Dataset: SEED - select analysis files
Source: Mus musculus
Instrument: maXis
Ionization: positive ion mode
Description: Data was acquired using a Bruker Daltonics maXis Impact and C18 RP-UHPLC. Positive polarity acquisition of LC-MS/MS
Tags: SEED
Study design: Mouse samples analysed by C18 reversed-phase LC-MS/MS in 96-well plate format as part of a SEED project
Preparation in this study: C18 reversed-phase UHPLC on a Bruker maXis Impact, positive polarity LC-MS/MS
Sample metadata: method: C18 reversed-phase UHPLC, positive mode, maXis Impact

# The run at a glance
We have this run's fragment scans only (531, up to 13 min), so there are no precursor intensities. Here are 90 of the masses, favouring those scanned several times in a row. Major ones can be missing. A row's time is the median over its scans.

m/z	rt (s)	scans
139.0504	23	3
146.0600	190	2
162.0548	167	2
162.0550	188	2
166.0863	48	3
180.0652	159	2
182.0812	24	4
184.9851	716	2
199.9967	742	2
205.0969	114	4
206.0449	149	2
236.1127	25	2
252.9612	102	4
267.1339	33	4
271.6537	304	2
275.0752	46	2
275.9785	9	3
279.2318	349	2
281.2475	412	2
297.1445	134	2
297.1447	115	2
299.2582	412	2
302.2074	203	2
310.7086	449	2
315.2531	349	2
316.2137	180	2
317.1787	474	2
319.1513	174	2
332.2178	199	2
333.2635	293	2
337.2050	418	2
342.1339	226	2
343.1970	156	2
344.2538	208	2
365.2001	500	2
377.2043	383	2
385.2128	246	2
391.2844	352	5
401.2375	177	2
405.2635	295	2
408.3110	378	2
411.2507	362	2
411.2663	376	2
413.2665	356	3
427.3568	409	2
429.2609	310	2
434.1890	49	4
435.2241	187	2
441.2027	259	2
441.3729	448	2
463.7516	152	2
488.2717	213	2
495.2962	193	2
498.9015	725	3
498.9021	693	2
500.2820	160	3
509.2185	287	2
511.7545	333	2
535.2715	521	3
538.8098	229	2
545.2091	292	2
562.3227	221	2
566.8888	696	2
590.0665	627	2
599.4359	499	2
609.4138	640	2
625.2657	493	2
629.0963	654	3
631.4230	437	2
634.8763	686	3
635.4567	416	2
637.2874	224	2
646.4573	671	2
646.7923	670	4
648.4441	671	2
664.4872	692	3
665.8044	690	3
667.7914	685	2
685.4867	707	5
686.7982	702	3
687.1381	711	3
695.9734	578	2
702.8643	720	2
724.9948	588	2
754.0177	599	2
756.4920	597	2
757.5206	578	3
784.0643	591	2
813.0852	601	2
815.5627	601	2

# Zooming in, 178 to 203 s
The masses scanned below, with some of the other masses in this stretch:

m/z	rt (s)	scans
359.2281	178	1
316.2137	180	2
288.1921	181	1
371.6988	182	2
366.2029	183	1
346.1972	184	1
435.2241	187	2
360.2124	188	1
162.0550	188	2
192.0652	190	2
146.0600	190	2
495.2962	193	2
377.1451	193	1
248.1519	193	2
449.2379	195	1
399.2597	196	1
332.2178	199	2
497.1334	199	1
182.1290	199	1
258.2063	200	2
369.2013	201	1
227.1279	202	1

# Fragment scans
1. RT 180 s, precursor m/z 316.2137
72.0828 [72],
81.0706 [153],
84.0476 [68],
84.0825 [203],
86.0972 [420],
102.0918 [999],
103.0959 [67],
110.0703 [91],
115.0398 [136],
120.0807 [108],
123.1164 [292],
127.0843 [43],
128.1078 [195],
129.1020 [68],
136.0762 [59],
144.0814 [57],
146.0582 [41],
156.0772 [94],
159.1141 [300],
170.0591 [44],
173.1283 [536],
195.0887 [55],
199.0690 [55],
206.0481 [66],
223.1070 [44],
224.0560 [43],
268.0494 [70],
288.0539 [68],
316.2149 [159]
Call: Fragments with one fitting formula: 129.1020 C6H13N2O+, 123.1164 C9H15+, 102.0918 C5H12NO+. No formula scored well. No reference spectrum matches.

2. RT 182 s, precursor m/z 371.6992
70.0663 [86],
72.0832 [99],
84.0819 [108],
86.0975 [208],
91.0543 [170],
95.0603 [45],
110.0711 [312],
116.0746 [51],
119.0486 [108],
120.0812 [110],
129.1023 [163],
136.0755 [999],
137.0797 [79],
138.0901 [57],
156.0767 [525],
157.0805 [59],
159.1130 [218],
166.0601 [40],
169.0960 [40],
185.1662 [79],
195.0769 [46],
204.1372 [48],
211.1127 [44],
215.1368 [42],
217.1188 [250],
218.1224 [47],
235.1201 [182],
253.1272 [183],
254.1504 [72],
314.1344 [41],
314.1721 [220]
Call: Fragments with one fitting formula: 159.1130 C7H15N2O2+, 156.0767 C6H10N3O2+, 136.0755 C8H10NO+, 129.1023 C6H13N2O+, 120.0812 C8H10N+, 110.0711 C5H8N3+, 91.0543 C7H7+. Often a marker: 136.0755 (tyrosine immonium), 110.0711 (histidine immonium), 91.0543 (benzyl or tropylium); isomers are possible. No formula scored well. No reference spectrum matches.

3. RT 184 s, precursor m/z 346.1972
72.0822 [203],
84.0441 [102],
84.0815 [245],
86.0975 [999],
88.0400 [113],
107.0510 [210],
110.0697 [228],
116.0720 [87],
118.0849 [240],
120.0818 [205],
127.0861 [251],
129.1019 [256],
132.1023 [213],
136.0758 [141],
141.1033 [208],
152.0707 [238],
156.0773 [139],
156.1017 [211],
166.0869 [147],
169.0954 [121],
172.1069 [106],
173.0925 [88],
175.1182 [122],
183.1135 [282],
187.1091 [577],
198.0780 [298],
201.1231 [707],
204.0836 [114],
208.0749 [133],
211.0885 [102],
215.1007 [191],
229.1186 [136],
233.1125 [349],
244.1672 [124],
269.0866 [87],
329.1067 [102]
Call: Ion formula C15H28N3O6+; adduct and structure open.
Peak assignments: 84.0441 C4H6NO+; 84.0815 C5H10N+; 88.0400 C3H6NO2+; 120.0818 C8H10N+; 127.0861 C6H11N2O+; 129.1019 C6H13N2O+; 132.1023 C6H14NO2+; 136.0758 C8H10NO+; 141.1033 C7H13N2O+; 152.0707 C8H10NO2+; 156.0773 C6H10N3O2+; 156.1017 C8H14NO2+; 166.0869 C9H12NO2+; 173.0925 C7H13N2O3+; 183.1135 C9H15N2O2+; 198.0780 C12H10N2O+•; 201.1231 C9H17N2O3+; 229.1186 C10H17N2O4+; 233.1125 C9H17N2O5+

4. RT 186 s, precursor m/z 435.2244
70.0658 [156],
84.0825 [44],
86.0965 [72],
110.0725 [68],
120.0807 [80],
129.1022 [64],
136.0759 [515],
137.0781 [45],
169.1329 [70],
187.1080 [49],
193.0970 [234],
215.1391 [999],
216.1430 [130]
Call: C21H31N4O6+; most likely C21H30N4O6 as [M+H]+. No structure assigned.
Peak assignments: 70.0658 C4H8N+; 86.0965 C5H12N+; 120.0807 C8H10N+; 129.1022 C6H13N2O+; 136.0759 C8H10NO+; 169.1329 C9H17N2O+; 187.1080 C8H15N2O3+; 193.0970 C10H13N2O2+; 215.1391 C10H19N2O3+
Candidates for C21H30N4O6 [M+H]+, with the chance of each: CC(C)C(NC(=O)C1CCCN1C(=O)C(Cc1ccc(O)cc1)NC(=O)CN)C(=O)O (in silico) 14%; CC(C)C(NC(=O)C1CCCN1C(=O)CNC(=O)C(N)Cc1ccc(O)cc1)C(=O)O (in silico) 7%; not listed 79%

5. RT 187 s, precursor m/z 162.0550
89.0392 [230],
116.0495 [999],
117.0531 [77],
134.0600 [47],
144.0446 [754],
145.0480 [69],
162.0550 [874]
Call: C9H8NO2+; most likely C9H7NO2 as [M+H]+. No structure assigned.
Peak assignments: 89.0392 C7H5+; 116.0495 C8H6N+; 134.0600 C8H8NO+; 144.0446 C9H6NO+; 162.0550 C9H8NO2+ precursor
Candidates for C9H7NO2 [M+H]+, with the chance of each: 2,4-Quinolinediol, Oc1cc(O)c2ccccc2n1 21%; 2,8-Quinolinediol, O=c1ccc2cccc(O)c2[nH]1 6%; quinoline-2,6-diol, Oc1ccc2nc(O)ccc2c1 4%; 7-hydroxy-1H-quinolin-2-one, O=c1ccc2ccc(O)cc2[nH]1 4%; not listed 65%

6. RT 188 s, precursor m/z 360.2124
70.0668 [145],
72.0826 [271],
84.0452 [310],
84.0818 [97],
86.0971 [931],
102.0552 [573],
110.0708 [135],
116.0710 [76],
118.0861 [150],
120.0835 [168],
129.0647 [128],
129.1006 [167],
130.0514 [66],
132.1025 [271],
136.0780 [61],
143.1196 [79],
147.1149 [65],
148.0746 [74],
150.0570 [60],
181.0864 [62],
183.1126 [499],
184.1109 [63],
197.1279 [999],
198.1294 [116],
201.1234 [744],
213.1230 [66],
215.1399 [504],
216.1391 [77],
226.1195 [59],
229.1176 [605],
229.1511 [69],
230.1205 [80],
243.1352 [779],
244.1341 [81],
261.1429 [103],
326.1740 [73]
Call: C16H30N3O6+; most likely C16H29N3O6 as [M+H]+. No structure assigned.
Peak assignments: 84.0452 C4H6NO+; 84.0818 C5H10N+; 86.0971 C5H12N+; 102.0552 C4H8NO2+; 110.0708 C5H8N3+; 116.0710 C5H10NO2+; 118.0861 C5H12NO2+; 132.1025 C6H14NO2+; 181.0864 C10H13O3+; 183.1126 C9H15N2O2+; 197.1279 C10H17N2O2+; 201.1234 C9H17N2O3+; 213.1230 C10H17N2O3+; 215.1399 C10H19N2O3+; 216.1391 C14H18NO+; 226.1195 C10H16N3O3+; 229.1176 C10H17N2O4+; 244.1341 C15H18NO2+
Candidates for C16H29N3O6 [M+H]+, with the chance of each: Val-Glu-Leu, CC(C)CC(NC(=O)C(CCC(=O)O)NC(=O)C(N)C(C)C)C(=O)O 11%; Glu-Leu-Val, CC(C)CC(NC(=O)C(N)CCC(=O)O)C(=O)NC(C(=O)O)C(C)C 6%; Val-Glu-Ile, CCC(C)C(NC(=O)C(CCC(=O)O)NC(=O)C(N)C(C)C)C(=O)O 6%; Glu-Val-Leu, CC(C)CC(NC(=O)C(NC(=O)C(N)CCC(=O)O)C(C)C)C(=O)O 4%; Glu-Ile-Val, CCC(C)C(NC(=O)C(N)CCC(=O)O)C(=O)NC(C(=O)O)C(C)C 3%; not listed 70%

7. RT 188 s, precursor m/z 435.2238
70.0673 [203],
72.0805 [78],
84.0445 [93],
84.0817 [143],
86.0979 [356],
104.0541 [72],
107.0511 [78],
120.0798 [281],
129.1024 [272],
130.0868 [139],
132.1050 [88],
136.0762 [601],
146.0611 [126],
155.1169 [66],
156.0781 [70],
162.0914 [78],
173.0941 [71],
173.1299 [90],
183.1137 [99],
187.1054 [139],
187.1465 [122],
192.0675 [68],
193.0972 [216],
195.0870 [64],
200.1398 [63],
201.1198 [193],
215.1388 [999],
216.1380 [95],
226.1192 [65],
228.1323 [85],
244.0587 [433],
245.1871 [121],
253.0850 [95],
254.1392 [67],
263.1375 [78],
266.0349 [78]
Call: C21H31N4O6+; most likely C21H30N4O6 as [M+H]+. No structure assigned. A better scan would help confirm this.
Peak assignments: 72.0805 C4H10N+; 84.0445 C4H6NO+; 84.0817 C5H10N+; 129.1024 C6H13N2O+; 130.0868 C6H12NO2+; 136.0762 C8H10NO+; 146.0611 C9H8NO+; 162.0914 C10H12NO+; 183.1137 C9H15N2O2+; 193.0972 C10H13N2O2+; 200.1398 C9H18N3O2+; 215.1388 C10H19N2O3+; 216.1380 C14H18NO+; 226.1192 C10H16N3O3+; 244.0587 C11H8N4O3+•; 245.1871 C12H25N2O3+; 254.1392 C13H20NO4+
Candidates for C21H30N4O6 [M+H]+, with the chance of each: CC(C)C(NC(=O)C1CCCN1C(=O)C(Cc1ccc(O)cc1)NC(=O)CN)C(=O)O (in silico) 11%; CC(C)C(NC(=O)C1CCCN1C(=O)CNC(=O)C(N)Cc1ccc(O)cc1)C(=O)O (in silico) 5%; not listed 84%

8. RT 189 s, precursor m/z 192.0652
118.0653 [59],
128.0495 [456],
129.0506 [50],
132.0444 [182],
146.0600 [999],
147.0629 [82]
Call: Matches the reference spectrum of (2-oxo-2,3-dihydro-1H-indol-3-yl)acetic acid. Formula C10H9NO3, ion [M+H]+, structure C1(O)=Nc2ccccc2C1CC(=O)O. Could also be 2-oxo-1,2,3,4-tetrahydroquinoline-4-carboxylic acid (O=C1CC(C(=O)O)c2ccccc2N1). (Organoheterocyclic compounds > Indoles and derivatives).
Peak assignments: 118.0653 C8H8N+; 128.0495 C9H6N+; 132.0444 C8H6NO+; 146.0600 C9H8NO+

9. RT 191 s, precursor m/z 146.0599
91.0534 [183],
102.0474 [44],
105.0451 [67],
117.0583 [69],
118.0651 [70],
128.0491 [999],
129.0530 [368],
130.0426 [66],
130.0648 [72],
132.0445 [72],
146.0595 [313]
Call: Ion formula C9H8NO+; adduct and structure open. Possibly formed in the source.
Peak assignments: 91.0534 C7H7+; 118.0651 C8H8N+; 128.0491 C9H6N+; 132.0445 C8H6NO+; 146.0595 C9H8NO+ precursor

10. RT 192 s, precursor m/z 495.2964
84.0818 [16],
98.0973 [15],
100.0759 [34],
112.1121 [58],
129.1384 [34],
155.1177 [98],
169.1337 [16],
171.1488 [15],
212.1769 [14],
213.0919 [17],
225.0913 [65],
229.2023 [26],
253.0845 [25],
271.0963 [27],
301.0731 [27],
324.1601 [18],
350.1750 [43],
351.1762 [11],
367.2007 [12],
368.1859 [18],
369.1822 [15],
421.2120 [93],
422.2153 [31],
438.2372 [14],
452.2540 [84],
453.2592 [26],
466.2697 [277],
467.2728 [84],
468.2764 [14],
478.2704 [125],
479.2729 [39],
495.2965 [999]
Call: C28H39N4O4+; most likely C28H38N4O4 as [M+H]+. No structure assigned. Likely class: Macrolactams.
Peak assignments: 98.0973 C6H12N+; 100.0759 C5H10NO+; 112.1121 C7H14N+; 129.1384 C7H17N2+; 155.1177 C8H15N2O+; 169.1337 C9H17N2O+; 171.1488 C9H19N2O+; 213.0919 C14H13O2+; 225.0913 C15H13O2+; 229.2023 C11H25N4O+; 271.0963 C16H15O4+; 324.1601 C20H22NO3+; 350.1750 C22H24NO3+; 367.2007 C22H27N2O3+; 368.1859 C22H26NO4+; 369.1822 C21H25N2O4+; 421.2120 C25H29N2O4+; 452.2540 C26H34N3O4+; 466.2697 C27H36N3O4+; 478.2704 C28H36N3O4+; 495.2965 C28H39N4O4+ precursor
Candidates for C28H38N4O4 [M+H]+, with the chance of each: O=C1CC2NCCCNCCCCN(CCCN1)C(=O)CCc1ccc(O)c(c1)Oc1ccc2cc1 (in silico) 17%; not listed 83%

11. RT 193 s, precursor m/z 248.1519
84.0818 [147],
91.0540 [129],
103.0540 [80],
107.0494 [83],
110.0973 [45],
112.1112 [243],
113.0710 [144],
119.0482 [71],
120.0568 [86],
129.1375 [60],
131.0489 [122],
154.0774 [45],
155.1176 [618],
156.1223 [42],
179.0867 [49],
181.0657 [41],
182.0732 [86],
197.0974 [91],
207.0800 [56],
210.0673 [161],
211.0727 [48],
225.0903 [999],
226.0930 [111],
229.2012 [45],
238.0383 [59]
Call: Fragments with one fitting formula: 155.1176 C8H15N2O+, 113.0710 C5H9N2O+. No formula scored well. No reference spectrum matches.

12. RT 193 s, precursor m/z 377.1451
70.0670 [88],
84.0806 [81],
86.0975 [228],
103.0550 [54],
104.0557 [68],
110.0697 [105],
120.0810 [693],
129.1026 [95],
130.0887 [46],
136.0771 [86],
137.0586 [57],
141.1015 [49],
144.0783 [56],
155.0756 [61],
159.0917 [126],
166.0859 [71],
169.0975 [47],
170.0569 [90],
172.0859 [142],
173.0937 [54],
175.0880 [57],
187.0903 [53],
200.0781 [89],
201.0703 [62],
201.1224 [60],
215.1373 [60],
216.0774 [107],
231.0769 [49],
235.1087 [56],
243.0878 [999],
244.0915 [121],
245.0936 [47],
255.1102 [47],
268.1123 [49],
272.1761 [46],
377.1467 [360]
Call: Likely Riboflavin, Cc1cc2nc3c(=O)[nH]c(=O)nc-3n(CC(O)C(O)C(O)CO)c2cc1C or a close isomer (C17H20N4O6, [M+H]+). Likely class: Pteridines and derivatives.
Peak assignments: 84.0806 C5H10N+; 103.0550 C8H7+; 120.0810 C8H10N+; 129.1026 C6H13N2O+; 141.1015 C7H13N2O+; 159.0917 C10H11N2+; 166.0859 C9H12NO2+; 169.0975 C8H13N2O2+; 170.0569 C6H8N3O3+; 216.0774 C11H10N3O2+; 231.0769 C12H11N2O3+; 235.1087 C12H15N2O3+; 243.0878 C12H11N4O2+; 377.1467 C17H21N4O6+ precursor
Candidates for C17H20N4O6 [M+H]+, with the chance of each: Riboflavin, Cc1cc2nc3c(=O)[nH]c(=O)nc-3n(CC(O)C(O)C(O)CO)c2cc1C 39%; Cc1cc2nc3[nH]c(=O)n(CC(O)C(O)C(O)CO)c(=O)c3nc2cc1C 9%; Cc1cc2nc(-c3nnco3)c(=O)n(CC(O)C(O)C(O)CO)c2cc1C 8%; Cc1cccc2c1nc1c(=O)n(C)c(=O)nc-1n2CC(O)C(O)C(O)CO 6%; not listed 38%

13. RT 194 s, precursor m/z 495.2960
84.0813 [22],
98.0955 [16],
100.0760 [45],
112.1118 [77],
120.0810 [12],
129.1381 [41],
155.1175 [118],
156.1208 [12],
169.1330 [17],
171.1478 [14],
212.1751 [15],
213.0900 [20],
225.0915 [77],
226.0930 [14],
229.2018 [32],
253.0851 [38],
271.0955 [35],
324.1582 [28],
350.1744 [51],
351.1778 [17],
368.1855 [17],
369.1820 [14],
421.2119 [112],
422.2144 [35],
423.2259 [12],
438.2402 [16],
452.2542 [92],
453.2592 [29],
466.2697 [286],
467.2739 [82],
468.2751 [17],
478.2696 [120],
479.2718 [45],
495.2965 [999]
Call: C28H39N4O4+; most likely C28H38N4O4 as [M+H]+. No structure assigned. Likely class: Macrolactams.
Peak assignments: 84.0813 C5H10N+; 98.0955 C6H12N+; 100.0760 C5H10NO+; 112.1118 C7H14N+; 120.0810 C8H10N+; 129.1381 C7H17N2+; 155.1175 C8H15N2O+; 169.1330 C9H17N2O+; 212.1751 C11H22N3O+; 225.0915 C15H13O2+; 229.2018 C11H25N4O+; 271.0955 C14H13N3O3+•; 350.1744 C22H24NO3+; 368.1855 C22H26NO4+; 369.1820 C21H25N2O4+; 421.2119 C25H29N2O4+; 438.2402 C25H32N3O4+; 452.2542 C26H34N3O4+; 466.2697 C27H36N3O4+; 478.2696 C28H36N3O4+; 495.2965 C28H39N4O4+ precursor
Candidates for C28H38N4O4 [M+H]+, with the chance of each: O=C1CC2NCCCNCCCCN(CCCN1)C(=O)CCc1ccc(O)c(c1)Oc1ccc2cc1 (in silico) 17%; not listed 83%

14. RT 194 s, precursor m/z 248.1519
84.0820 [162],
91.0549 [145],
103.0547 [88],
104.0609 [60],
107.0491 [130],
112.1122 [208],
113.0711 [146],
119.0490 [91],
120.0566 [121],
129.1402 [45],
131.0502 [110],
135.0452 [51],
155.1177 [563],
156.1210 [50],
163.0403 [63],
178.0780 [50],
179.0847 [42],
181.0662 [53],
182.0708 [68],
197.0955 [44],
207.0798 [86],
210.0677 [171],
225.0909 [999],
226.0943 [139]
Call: Fragments with one fitting formula: 155.1177 C8H15N2O+, 113.0711 C5H9N2O+, 112.1122 C7H14N+. No formula scored well. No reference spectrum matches.

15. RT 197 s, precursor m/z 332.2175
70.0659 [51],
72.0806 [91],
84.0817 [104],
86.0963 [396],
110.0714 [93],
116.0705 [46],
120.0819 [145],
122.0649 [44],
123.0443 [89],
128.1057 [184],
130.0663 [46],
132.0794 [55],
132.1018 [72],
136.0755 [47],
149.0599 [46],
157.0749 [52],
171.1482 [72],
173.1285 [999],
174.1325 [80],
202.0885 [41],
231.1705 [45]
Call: C15H30N3O5+; most likely C15H29N3O5 as [M+H]+. No structure assigned. A better scan would help confirm this.
Peak assignments: 70.0659 C4H8N+; 72.0806 C4H10N+; 84.0817 C5H10N+; 86.0963 C5H12N+; 110.0714 C5H8N3+; 116.0705 C5H10NO2+; 123.0443 C7H7O2+; 132.1018 C6H14NO2+; 136.0755 C8H10NO+; 149.0599 C9H9O2+; 173.1285 C8H17N2O2+; 231.1705 C11H23N2O3+

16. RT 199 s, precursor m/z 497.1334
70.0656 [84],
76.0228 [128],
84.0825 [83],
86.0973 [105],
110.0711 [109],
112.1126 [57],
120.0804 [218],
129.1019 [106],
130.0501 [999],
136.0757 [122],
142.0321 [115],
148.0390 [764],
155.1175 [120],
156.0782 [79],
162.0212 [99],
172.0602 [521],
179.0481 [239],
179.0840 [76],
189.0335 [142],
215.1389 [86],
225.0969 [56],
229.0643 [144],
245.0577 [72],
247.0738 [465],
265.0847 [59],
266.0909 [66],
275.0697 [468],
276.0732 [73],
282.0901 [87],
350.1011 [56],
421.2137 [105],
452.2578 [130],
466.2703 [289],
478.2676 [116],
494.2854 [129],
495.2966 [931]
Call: Best ion formula, uncertain: C20H25N4O9S+.
Peak assignments: 70.0656 C4H8N+; 86.0973 C5H12N+; 110.0711 C5H8N3+; 112.1126 C7H14N+; 120.0804 C8H10N+; 129.1019 C6H13N2O+; 130.0501 C5H8NO3+; 136.0757 C8H10NO+; 142.0321 C6H8NOS+; 148.0390 C8H6NO2+; 155.1175 C8H15N2O+; 172.0602 C7H10NO4+; 179.0481 C5H11N2O3S+; 179.0840 C6H15N2O2S+; 215.1389 C10H19N2O3+; 225.0969 C8H17O7+; 247.0738 C15H9N3O+•
Candidates for C20H24N4O9S [M+H]+, with the chance of each: CC(=O)NC(CCC(=O)NC(CSC(=O)c1ccccc1NC=O)C(=O)NCC(=O)O)C(=O)O (in silico) 15%; not listed 85%

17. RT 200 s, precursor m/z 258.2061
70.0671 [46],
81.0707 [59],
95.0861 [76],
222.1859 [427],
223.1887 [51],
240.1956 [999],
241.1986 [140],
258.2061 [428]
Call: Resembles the [M+H]+ spectrum of swainsonine (OC1CN2CCCC(O)C2C1O, m/z 174.1125); the precursor differs by +C6H12. 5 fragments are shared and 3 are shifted. Formula C14H27NO3, [M+H]+. The scaffold is a hypothesis.
Peak assignments: 81.0707 C6H9+; 222.1859 C14H24NO+; 240.1956 C14H26NO2+; 258.2061 C14H28NO3+ precursor

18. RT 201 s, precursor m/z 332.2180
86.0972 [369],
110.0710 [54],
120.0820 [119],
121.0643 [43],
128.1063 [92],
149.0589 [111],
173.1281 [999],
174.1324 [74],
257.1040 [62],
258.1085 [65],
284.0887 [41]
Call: Best ion formula, uncertain: C15H30N3O5+.
Peak assignments: 86.0972 C5H12N+; 110.0710 C5H8N3+; 121.0643 C8H9O+; 128.1063 C7H14NO+; 149.0589 C9H9O2+; 173.1281 C8H17N2O2+
Candidates for C15H29N3O5 [M+H]+, with the chance of each: Ser-Leu-Leu, CC(C)CC(NC(=O)C(CC(C)C)NC(=O)C(N)CO)C(=O)O 15%; Ser-Ile-Ile, CCC(C)C(NC(=O)C(NC(=O)C(N)CO)C(C)CC)C(=O)O 4%; Thr-Val-Leu, CC(C)CC(NC(=O)C(NC(=O)C(N)C(C)O)C(C)C)C(=O)O 4%; Ser-Ile-Leu, CCC(C)C(NC(=O)C(N)CO)C(=O)NC(CC(C)C)C(=O)O 4%; Ser-Leu-Ile, CCC(C)C(NC(=O)C(CC(C)C)NC(=O)C(N)CO)C(=O)O 3%; not listed 70%

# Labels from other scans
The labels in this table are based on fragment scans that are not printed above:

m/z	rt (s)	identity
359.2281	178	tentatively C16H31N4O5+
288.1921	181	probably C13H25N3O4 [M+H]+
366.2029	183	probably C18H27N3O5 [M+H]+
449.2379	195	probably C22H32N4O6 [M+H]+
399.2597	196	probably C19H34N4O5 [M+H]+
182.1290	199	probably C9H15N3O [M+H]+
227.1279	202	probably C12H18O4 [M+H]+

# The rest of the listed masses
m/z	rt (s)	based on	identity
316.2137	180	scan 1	unknown
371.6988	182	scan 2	unknown
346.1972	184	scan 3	C15H28N3O6+
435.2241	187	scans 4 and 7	probably C21H30N4O6 [M+H]+
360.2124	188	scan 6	probably C16H29N3O6 [M+H]+
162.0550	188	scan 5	probably C9H7NO2 [M+H]+
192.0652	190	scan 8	putatively (2-oxo-2,3-dihydro-1H-indol-3-yl)acetic acid or an isomer, C10H9NO3 [M+H]+
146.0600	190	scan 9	probably C9H8NO+
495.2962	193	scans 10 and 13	probably C28H38N4O4 [M+H]+
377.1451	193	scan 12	likely Riboflavin or an isomer, C17H20N4O6 [M+H]+
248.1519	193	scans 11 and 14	unknown
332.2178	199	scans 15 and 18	probably C15H29N3O5 [M+H]+
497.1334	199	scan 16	tentatively C20H25N4O9S+
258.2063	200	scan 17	probably C14H27NO3 [M+H]+
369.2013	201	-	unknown